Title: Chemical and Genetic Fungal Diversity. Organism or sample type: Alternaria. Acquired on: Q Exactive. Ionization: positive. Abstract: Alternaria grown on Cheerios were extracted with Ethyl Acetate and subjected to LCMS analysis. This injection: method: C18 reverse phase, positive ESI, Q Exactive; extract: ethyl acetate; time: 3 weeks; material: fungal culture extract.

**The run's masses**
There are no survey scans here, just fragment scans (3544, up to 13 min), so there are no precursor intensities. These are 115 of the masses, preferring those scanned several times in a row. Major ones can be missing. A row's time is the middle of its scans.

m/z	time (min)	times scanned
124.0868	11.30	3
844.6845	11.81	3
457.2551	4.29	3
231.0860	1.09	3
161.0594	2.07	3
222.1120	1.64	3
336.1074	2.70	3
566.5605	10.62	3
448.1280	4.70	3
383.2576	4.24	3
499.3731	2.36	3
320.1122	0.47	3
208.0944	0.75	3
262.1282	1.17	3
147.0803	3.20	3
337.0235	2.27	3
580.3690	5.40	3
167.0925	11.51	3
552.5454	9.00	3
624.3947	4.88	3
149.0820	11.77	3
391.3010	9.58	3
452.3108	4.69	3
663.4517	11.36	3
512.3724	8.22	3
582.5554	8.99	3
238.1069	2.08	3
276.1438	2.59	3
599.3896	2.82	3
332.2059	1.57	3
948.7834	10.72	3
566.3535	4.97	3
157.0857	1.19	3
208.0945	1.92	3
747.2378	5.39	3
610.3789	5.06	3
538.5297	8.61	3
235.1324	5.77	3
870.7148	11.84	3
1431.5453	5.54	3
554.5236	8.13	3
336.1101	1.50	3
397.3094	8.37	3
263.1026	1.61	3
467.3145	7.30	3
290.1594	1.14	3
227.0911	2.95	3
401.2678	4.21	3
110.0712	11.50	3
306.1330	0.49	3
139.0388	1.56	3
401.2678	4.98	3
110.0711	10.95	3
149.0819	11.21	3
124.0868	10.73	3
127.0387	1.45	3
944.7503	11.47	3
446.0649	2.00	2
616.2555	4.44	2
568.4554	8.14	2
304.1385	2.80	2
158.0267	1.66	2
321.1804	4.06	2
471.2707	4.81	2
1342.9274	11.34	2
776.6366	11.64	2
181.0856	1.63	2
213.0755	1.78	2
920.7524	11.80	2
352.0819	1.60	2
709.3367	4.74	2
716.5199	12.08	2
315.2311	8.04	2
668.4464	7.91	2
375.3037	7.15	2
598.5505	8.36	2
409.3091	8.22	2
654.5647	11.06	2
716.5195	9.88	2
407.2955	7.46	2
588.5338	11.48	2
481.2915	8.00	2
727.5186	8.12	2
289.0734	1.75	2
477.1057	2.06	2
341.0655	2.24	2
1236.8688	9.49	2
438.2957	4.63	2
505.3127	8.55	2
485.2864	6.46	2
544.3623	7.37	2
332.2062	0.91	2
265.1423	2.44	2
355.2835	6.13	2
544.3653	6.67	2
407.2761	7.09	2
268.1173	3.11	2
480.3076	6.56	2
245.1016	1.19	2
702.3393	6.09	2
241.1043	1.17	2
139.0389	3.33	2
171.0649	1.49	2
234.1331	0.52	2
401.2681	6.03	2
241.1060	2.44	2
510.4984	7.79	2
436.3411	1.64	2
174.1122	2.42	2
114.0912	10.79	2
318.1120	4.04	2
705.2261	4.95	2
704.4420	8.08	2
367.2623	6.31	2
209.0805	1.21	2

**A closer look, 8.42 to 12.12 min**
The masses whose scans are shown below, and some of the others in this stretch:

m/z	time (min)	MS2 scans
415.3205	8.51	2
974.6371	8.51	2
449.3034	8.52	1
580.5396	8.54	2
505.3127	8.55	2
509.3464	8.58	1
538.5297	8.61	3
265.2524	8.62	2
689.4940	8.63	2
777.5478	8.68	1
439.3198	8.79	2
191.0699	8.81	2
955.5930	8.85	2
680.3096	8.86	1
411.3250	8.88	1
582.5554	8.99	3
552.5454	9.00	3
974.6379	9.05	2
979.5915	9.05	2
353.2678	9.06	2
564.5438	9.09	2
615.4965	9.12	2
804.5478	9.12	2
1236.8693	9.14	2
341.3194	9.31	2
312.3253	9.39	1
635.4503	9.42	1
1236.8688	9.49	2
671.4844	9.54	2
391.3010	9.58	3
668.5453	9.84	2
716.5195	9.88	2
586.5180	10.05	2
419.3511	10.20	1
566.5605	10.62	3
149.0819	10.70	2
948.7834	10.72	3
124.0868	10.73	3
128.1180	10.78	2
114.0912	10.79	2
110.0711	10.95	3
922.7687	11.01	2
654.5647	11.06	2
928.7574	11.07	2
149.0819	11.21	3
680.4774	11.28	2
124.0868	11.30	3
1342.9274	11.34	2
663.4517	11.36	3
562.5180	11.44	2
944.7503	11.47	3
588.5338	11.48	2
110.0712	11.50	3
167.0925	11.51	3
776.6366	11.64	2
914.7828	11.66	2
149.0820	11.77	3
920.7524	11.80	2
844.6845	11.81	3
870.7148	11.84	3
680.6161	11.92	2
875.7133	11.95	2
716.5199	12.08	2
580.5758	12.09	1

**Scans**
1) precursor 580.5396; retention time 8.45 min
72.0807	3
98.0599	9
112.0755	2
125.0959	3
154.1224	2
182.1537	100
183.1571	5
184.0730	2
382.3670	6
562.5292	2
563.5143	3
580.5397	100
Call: Tentative formulas, best first: C35H70N3O3+, score 0.87. The first would be C35H69N3O3 as [M+H]+. If C35H70N3O3+: assigned ions: 382.3670 C24H48NO2+, 182.1537 C11H20NO+, 98.0599 C5H8NO+. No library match.

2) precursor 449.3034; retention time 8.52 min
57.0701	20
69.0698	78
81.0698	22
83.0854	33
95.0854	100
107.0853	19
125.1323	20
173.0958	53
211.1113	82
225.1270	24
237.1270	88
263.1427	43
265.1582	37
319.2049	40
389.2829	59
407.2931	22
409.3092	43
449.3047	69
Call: Losses from the precursor: C2H2O to 407.2931, C2H4O2 to 389.2829. Tentative formulas, best first: C30H41O3+, score 0.79. If C30H41O3+: fragments: 407.2931 C28H39O2+, 389.2829 C28H37O+, 319.2049 C23H27O+, 265.1582 C19H21O+, 263.1427 C19H19O+, 237.1270 C17H17O+, 225.1270 C16H17O+, 211.1113 C15H15O+, 173.0958 C12H13O+, 125.1323 C9H17+, 107.0853 C8H11+, 95.0854 C7H11+, 83.0854 C6H11+, 81.0698 C6H9+, 69.0698 C5H9+, 57.0701 C4H9+. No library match.

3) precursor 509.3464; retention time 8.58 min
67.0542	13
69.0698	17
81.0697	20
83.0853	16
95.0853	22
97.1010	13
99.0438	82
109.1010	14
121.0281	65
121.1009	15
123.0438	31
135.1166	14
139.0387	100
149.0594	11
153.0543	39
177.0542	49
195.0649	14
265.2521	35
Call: Best ion formula, uncertain: C29H49O7+.
Assigned peaks: m/z 67.0542 C5H7+ | m/z 69.0698 C5H9+ | m/z 81.0697 C6H9+ | m/z 83.0853 C6H11+ | m/z 95.0853 C7H11+ | m/z 97.1010 C7H13+ | m/z 99.0438 C5H7O2+ | m/z 109.1010 C8H13+ | m/z 121.0281 C7H5O2+ | m/z 123.0438 C7H7O2+ | m/z 135.1166 C10H15+ | m/z 139.0387 C7H7O3+ | m/z 149.0594 C9H9O2+ | m/z 153.0543 C8H9O3+ | m/z 177.0542 C10H9O3+ | m/z 195.0649 C10H11O4+ | m/z 265.2521 C18H33O+

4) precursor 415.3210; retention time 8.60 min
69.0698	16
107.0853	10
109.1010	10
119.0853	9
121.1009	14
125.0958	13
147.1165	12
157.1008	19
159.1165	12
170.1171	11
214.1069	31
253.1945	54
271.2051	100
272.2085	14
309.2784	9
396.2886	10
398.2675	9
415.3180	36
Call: Tentatively diosgenin, CC1CCC2(OC1)OC1CC3C4CC=C5CC(O)CCC5(C)C4CCC3(C)C1C2C (C27H42O3, [M+H]+).
Chance of each structure for C27H42O3 [M+H]+: diosgenin, CC1CCC2(OC1)OC1CC3C4CC=C5CC(O)CCC5(C)C4CCC3(C)C1C2C, p=53% | CC1CCC2(OC1)OC1CC3C4CC(O)C5CC=CCC5(C)C4CCC3(C)C1C2C, p=5% | Pseudodiosgenin, CC1=C(CCC(C)CO)OC2CC3C4CC=C5CC(O)CCC5(C)C4CCC3(C)C12, p=4% | other, p=38%
Assigned peaks: m/z 69.0698 C5H9+ | m/z 107.0853 C8H11+ | m/z 109.1010 C8H13+ | m/z 119.0853 C9H11+ | m/z 125.0958 C8H13O+ | m/z 147.1165 C11H15+ | m/z 157.1008 C12H13+ | m/z 159.1165 C12H15+ | m/z 253.1945 C19H25+ (loss of C8H18O3) | m/z 271.2051 C19H27O+ (loss of C8H16O2) | m/z 309.2784 C20H37O2+ (loss of C7H6O) | m/z 415.3180 C27H43O3+ precursor

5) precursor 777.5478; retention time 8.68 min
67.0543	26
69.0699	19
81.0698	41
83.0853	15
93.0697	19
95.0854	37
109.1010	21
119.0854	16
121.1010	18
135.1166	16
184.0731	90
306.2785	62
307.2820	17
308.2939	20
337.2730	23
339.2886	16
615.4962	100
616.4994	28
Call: Losses from the precursor: C6H10O5 to 615.4962. Fragments with one fitting formula: 135.1166 C10H15+, 119.0854 C9H11+, 109.1010 C8H13+, 95.0854 C7H11+, 93.0697 C7H9+, 83.0853 C6H11+, 81.0698 C6H9+, 69.0699 C5H9+, 67.0543 C5H7+. No formula scored well. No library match.

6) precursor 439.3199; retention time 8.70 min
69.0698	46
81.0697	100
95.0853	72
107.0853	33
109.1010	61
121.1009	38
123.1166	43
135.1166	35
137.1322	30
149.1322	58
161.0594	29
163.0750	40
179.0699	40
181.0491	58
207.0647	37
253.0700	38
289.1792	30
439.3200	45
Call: Ion formula C29H43O3+; adduct and structure open. A better scan would help confirm this.
Assigned peaks: m/z 69.0698 C5H9+ | m/z 81.0697 C6H9+ | m/z 95.0853 C7H11+ | m/z 107.0853 C8H11+ | m/z 109.1010 C8H13+ | m/z 123.1166 C9H15+ | m/z 135.1166 C10H15+ | m/z 137.1322 C10H17+ | m/z 149.1322 C11H17+ | m/z 161.0594 C10H9O2+ | m/z 163.0750 C10H11O2+ | m/z 179.0699 C10H11O3+ | m/z 289.1792 C18H25O3+ (loss of C11H18) | m/z 439.3200 C29H43O3+ precursor

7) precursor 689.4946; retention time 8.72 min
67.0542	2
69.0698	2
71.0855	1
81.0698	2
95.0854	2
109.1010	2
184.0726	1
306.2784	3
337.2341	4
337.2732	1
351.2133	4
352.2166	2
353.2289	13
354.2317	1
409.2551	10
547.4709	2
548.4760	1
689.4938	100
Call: Fragments with one fitting formula: 109.1010 C8H13+, 95.0854 C7H11+, 81.0698 C6H9+, 71.0855 C5H11+, 69.0698 C5H9+, 67.0542 C5H7+. No formula scored well. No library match.

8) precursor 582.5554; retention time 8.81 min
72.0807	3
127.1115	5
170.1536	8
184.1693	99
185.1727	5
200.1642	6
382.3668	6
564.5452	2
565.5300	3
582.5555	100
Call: Best ion formula, uncertain: C35H72N3O3+. A better scan would help confirm this.
Assigned peaks: m/z 127.1115 C8H15O+ | m/z 170.1536 C10H20NO+ | m/z 184.1693 C11H22NO+ | m/z 200.1642 C11H22NO2+ | m/z 382.3668 C24H48NO2+ | m/z 582.5555 C35H72N3O3+ precursor

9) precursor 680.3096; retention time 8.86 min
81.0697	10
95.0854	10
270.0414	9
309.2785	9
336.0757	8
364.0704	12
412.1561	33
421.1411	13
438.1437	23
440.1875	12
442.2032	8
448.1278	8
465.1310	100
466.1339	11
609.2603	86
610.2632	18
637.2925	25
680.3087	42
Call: Tentative formulas, best first: C30H50NO16+, score 0.82. If C30H50NO16+: fragments: 448.1278 C14H26NO15+, 438.1437 C13H28NO15+, 364.0704 C9H18NO14+, 336.0757 C8H18NO13+, 309.2785 C20H37O2+, 95.0854 C7H11+, 81.0697 C6H9+. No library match.

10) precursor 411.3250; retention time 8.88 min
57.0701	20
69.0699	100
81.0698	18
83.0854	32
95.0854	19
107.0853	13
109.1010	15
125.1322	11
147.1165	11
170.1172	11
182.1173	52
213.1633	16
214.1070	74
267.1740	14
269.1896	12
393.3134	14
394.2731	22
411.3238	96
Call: Ion formula C28H43O2+; adduct and structure open. A better scan would help confirm this.
Assigned peaks: m/z 57.0701 C4H9+ | m/z 69.0699 C5H9+ | m/z 81.0698 C6H9+ | m/z 83.0854 C6H11+ | m/z 95.0854 C7H11+ | m/z 107.0853 C8H11+ | m/z 109.1010 C8H13+ | m/z 125.1322 C9H17+ | m/z 147.1165 C11H15+ | m/z 213.1633 C16H21+ (loss of C12H22O2) | m/z 267.1740 C19H23O+ (loss of C9H20O) | m/z 269.1896 C19H25O+ (loss of C9H18O) | m/z 393.3134 C28H41O+ (loss of H2O) | m/z 411.3238 C28H43O2+ precursor

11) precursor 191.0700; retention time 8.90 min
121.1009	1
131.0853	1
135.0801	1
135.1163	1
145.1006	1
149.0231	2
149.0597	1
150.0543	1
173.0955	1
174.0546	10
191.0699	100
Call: Likely calcium adduct ion: CaC5H15N2O3+.

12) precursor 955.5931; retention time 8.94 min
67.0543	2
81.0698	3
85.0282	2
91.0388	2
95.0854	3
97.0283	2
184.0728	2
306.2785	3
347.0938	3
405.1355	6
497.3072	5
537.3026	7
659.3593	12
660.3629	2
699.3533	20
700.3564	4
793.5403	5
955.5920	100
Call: Losses from the precursor: C6H10O5 to 793.5403. Fragments with one fitting formula: 97.0283 C5H5O2+, 95.0854 C7H11+, 91.0388 C3H7O3+, 85.0282 C4H5O2+, 81.0698 C6H9+, 67.0543 C5H7+. No formula scored well. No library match.

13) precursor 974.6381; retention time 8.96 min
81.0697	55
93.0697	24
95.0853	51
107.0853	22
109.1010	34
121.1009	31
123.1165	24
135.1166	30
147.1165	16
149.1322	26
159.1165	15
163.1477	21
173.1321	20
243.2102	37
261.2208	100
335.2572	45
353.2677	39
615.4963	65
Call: Fragments with one fitting formula: 173.1321 C13H17+, 163.1477 C12H19+, 159.1165 C12H15+, 149.1322 C11H17+, 147.1165 C11H15+, 135.1166 C10H15+, 123.1165 C9H15+, 109.1010 C8H13+, 107.0853 C8H11+, 95.0853 C7H11+, 93.0697 C7H9+, 81.0697 C6H9+. No formula scored well. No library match.

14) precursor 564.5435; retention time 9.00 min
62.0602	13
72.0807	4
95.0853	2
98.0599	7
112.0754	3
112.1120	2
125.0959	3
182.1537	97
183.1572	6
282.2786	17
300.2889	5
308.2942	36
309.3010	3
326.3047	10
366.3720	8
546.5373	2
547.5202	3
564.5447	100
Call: Fragments with one fitting formula: 98.0599 C5H8NO+, 62.0602 C2H8NO+. Tentative formulas, best first: C35H70N3O2+, score 0.44. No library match.

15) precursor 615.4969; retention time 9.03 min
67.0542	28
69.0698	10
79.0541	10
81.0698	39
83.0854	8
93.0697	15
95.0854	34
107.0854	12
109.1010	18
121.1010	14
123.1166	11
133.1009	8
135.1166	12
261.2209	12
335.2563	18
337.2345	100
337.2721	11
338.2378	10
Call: Ion formula C39H67O5+; adduct and structure open. Likely class: Glycerolipids.
Assigned peaks: m/z 67.0542 C5H7+ | m/z 69.0698 C5H9+ | m/z 79.0541 C6H7+ | m/z 81.0698 C6H9+ | m/z 83.0854 C6H11+ | m/z 93.0697 C7H9+ | m/z 95.0854 C7H11+ | m/z 107.0854 C8H11+ | m/z 109.1010 C8H13+ | m/z 123.1166 C9H15+ | m/z 133.1009 C10H13+ | m/z 135.1166 C10H15+ | m/z 261.2209 C18H29O+ | m/z 335.2563 C21H35O3+ | m/z 337.2721 C21H37O3+

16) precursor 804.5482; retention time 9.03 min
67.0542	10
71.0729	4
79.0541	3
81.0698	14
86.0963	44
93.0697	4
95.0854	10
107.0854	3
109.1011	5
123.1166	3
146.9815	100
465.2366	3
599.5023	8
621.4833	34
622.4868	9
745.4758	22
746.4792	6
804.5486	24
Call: Tentatively the lipid PC 36:4 (C44H80NO8P, [M+Na]+).
Assigned peaks: m/z 67.0542 C5H7+ | m/z 81.0698 C6H9+ | m/z 86.0963 C5H12N+ | m/z 95.0854 C7H11+ | m/z 109.1011 C8H13+ | m/z 146.9815 C2H5NaO4P+ | m/z 599.5023 C39H67O4+ | m/z 745.4758 C41H71NaO8P+ (loss of C3H9N) | m/z 804.5486 C44H80NNaO8P+ precursor

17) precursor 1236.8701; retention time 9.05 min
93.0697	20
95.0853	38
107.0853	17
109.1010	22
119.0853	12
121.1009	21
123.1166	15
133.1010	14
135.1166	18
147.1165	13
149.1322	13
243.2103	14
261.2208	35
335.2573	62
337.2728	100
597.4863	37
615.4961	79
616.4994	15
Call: Fragments with one fitting formula: 149.1322 C11H17+, 147.1165 C11H15+, 135.1166 C10H15+, 133.1010 C10H13+, 123.1166 C9H15+, 119.0853 C9H11+, 109.1010 C8H13+, 107.0853 C8H11+, 95.0853 C7H11+, 93.0697 C7H9+. No formula scored well. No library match.

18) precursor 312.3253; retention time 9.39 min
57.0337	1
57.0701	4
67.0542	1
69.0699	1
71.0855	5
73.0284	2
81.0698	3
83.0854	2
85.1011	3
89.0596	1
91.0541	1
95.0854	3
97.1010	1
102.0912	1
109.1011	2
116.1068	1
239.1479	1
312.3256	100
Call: Likely formula C20H41NO ([M+H]+, ion C20H42NO+).
Assigned peaks: m/z 57.0337 C3H5O+ | m/z 57.0701 C4H9+ | m/z 67.0542 C5H7+ | m/z 69.0699 C5H9+ | m/z 71.0855 C5H11+ | m/z 81.0698 C6H9+ | m/z 83.0854 C6H11+ | m/z 85.1011 C6H13+ | m/z 95.0854 C7H11+ | m/z 97.1010 C7H13+ | m/z 102.0912 C5H12NO+ | m/z 109.1011 C8H13+ | m/z 116.1068 C6H14NO+ (loss of C14H28) | m/z 312.3256 C20H42NO+ precursor

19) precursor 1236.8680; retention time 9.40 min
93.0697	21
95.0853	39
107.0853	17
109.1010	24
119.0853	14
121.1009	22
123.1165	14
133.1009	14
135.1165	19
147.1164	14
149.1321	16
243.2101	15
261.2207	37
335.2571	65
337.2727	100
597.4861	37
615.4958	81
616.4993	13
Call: Fragments with one fitting formula: 149.1321 C11H17+, 147.1164 C11H15+, 135.1165 C10H15+, 133.1009 C10H13+, 123.1165 C9H15+, 119.0853 C9H11+, 109.1010 C8H13+, 107.0853 C8H11+, 95.0853 C7H11+, 93.0697 C7H9+. No formula scored well. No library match.

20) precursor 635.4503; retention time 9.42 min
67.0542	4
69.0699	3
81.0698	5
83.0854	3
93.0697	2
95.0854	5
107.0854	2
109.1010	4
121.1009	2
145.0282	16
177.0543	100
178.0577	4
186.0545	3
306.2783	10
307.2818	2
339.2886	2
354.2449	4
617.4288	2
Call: [M+H]+ of C37H62O8; probably COc1cc(C=CC(=O)OCCCCCCCCCCCCCCCCCCCCCCCC(=O)OCC(O)CO)ccc1O or a near isomer.
Assigned peaks: m/z 81.0698 C6H9+ | m/z 95.0854 C7H11+ | m/z 145.0282 C9H5O2+ | m/z 177.0543 C10H9O3+

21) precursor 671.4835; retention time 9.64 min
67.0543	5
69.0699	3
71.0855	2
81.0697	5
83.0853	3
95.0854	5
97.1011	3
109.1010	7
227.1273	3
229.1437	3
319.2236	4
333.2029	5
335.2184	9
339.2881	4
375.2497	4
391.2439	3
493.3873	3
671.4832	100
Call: Best ion formula, uncertain: C39H68NaO7+.
Assigned peaks: m/z 67.0543 C5H7+ | m/z 69.0699 C5H9+ | m/z 71.0855 C5H11+ | m/z 81.0697 C6H9+ | m/z 83.0853 C6H11+ | m/z 95.0854 C7H11+ | m/z 97.1011 C7H13+ | m/z 109.1010 C8H13+ | m/z 227.1273 C12H19O4+ | m/z 229.1437 C12H21O4+ | m/z 319.2236 C18H32NaO3+ | m/z 333.2029 C18H30NaO4+ | m/z 335.2184 C18H32NaO4+ | m/z 339.2881 C21H39O3+ | m/z 375.2497 C21H36NaO4+ | m/z 391.2439 C21H36NaO5+ | m/z 671.4832 C39H68NaO7+ precursor

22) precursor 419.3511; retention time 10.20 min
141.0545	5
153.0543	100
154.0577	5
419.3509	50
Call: Likely formula C27H46O3 ([M+H]+, ion C27H47O3+).
Chance of each structure for C27H46O3 [M+H]+: CCCCCCCCCCCCCCCCCCCCC1=CC(=O)C=C(OC)C1=O (in silico), p=8% | COc1c(O)cc(O)cc1CCC(C)CCCC(C)CCCC(C)CCC=C(C)C, p=4% | other, p=88%
Assigned peaks: m/z 141.0545 C7H9O3+ | m/z 153.0543 C8H9O3+ | m/z 419.3509 C27H47O3+ precursor

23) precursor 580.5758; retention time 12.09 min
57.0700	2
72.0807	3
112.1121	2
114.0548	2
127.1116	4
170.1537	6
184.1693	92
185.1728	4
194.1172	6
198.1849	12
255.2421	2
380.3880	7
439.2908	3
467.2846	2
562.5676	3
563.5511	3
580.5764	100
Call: Likely formula C36H73N3O2 ([M+H]+, ion C36H74N3O2+).
Assigned peaks: m/z 127.1116 C8H15O+ | m/z 170.1537 C10H20NO+ | m/z 184.1693 C11H22NO+ | m/z 194.1172 C11H16NO2+ | m/z 198.1849 C12H24NO+ | m/z 380.3880 C25H50NO+ | m/z 580.5764 C36H74N3O2+ precursor

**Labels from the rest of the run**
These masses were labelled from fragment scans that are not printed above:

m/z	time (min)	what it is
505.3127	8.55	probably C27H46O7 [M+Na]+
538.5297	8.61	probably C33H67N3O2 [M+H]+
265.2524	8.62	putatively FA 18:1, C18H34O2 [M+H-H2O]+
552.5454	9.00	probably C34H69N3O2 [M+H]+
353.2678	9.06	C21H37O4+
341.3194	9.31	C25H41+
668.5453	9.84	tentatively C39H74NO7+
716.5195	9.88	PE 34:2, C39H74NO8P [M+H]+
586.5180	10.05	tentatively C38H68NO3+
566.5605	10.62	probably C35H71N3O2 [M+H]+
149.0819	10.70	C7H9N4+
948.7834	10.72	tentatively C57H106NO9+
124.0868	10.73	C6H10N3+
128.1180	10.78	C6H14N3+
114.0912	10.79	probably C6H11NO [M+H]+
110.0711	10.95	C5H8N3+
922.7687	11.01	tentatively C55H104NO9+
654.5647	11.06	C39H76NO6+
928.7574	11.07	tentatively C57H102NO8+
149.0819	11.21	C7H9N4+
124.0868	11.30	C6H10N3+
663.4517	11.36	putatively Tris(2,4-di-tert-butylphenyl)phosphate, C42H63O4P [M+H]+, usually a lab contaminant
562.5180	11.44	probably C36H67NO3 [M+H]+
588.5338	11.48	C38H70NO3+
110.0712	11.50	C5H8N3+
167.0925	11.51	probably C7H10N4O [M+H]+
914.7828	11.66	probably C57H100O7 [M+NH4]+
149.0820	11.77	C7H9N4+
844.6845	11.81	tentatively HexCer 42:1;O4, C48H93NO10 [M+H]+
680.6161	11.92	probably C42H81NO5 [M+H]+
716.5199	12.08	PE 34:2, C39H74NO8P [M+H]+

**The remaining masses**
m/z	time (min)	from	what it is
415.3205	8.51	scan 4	tentatively diosgenin, C27H42O3 [M+H]+
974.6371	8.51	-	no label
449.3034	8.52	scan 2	no label
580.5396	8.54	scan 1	no label
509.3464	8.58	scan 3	tentatively C29H49O7+
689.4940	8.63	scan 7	no label
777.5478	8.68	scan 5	no label
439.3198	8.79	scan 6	probably C29H43O3+
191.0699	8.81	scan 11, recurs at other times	probably a calcium adduct ion (perhaps background, or a peak's tail)
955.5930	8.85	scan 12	no label
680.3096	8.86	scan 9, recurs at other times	no label (perhaps background, or a peak's tail)
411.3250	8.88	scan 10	probably C28H43O2+
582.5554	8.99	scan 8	tentatively C35H72N3O3+
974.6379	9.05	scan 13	no label
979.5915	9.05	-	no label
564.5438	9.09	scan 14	no label
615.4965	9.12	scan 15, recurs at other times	C39H67O5+ (perhaps background, or a peak's tail)
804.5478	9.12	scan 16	tentatively PC 36:4, C44H80NO8P [M+Na]+
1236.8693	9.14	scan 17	no label
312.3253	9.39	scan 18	probably C20H41NO [M+H]+
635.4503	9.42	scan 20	likely COc1cc(C=CC(=O)OCCCCCCCCCCCCCCCCCCCCCCCC(=O)OCC(O)CO)ccc1O or an isomer, C37H62O8 [M+H]+
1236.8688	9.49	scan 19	no label
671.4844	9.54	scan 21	tentatively C39H68NaO7+
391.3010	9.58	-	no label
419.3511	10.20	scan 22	probably C27H46O3 [M+H]+
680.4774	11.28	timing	probably [M+NH4]+ of the molecule that gives 663.4517 (putatively Tris(2,4-di-tert-butylphenyl)phosphate), usually a lab contaminant
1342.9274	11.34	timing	probably [2M+NH4]+ of the molecule that gives 663.4517 (putatively Tris(2,4-di-tert-butylphenyl)phosphate), usually a lab contaminant
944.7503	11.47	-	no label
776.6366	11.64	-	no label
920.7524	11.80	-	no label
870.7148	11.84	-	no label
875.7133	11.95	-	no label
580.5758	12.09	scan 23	probably C36H73N3O2 [M+H]+

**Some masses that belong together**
- At 11.36 min, 3 masses probably come from one molecule, putatively Tris(2,4-di-tert-butylphenyl)phosphate (C42H63O4P), usually a lab contaminant: 663.4517 [M+H]+, 680.4774 [M+NH4]+ and 1342.9274 [2M+NH4]+.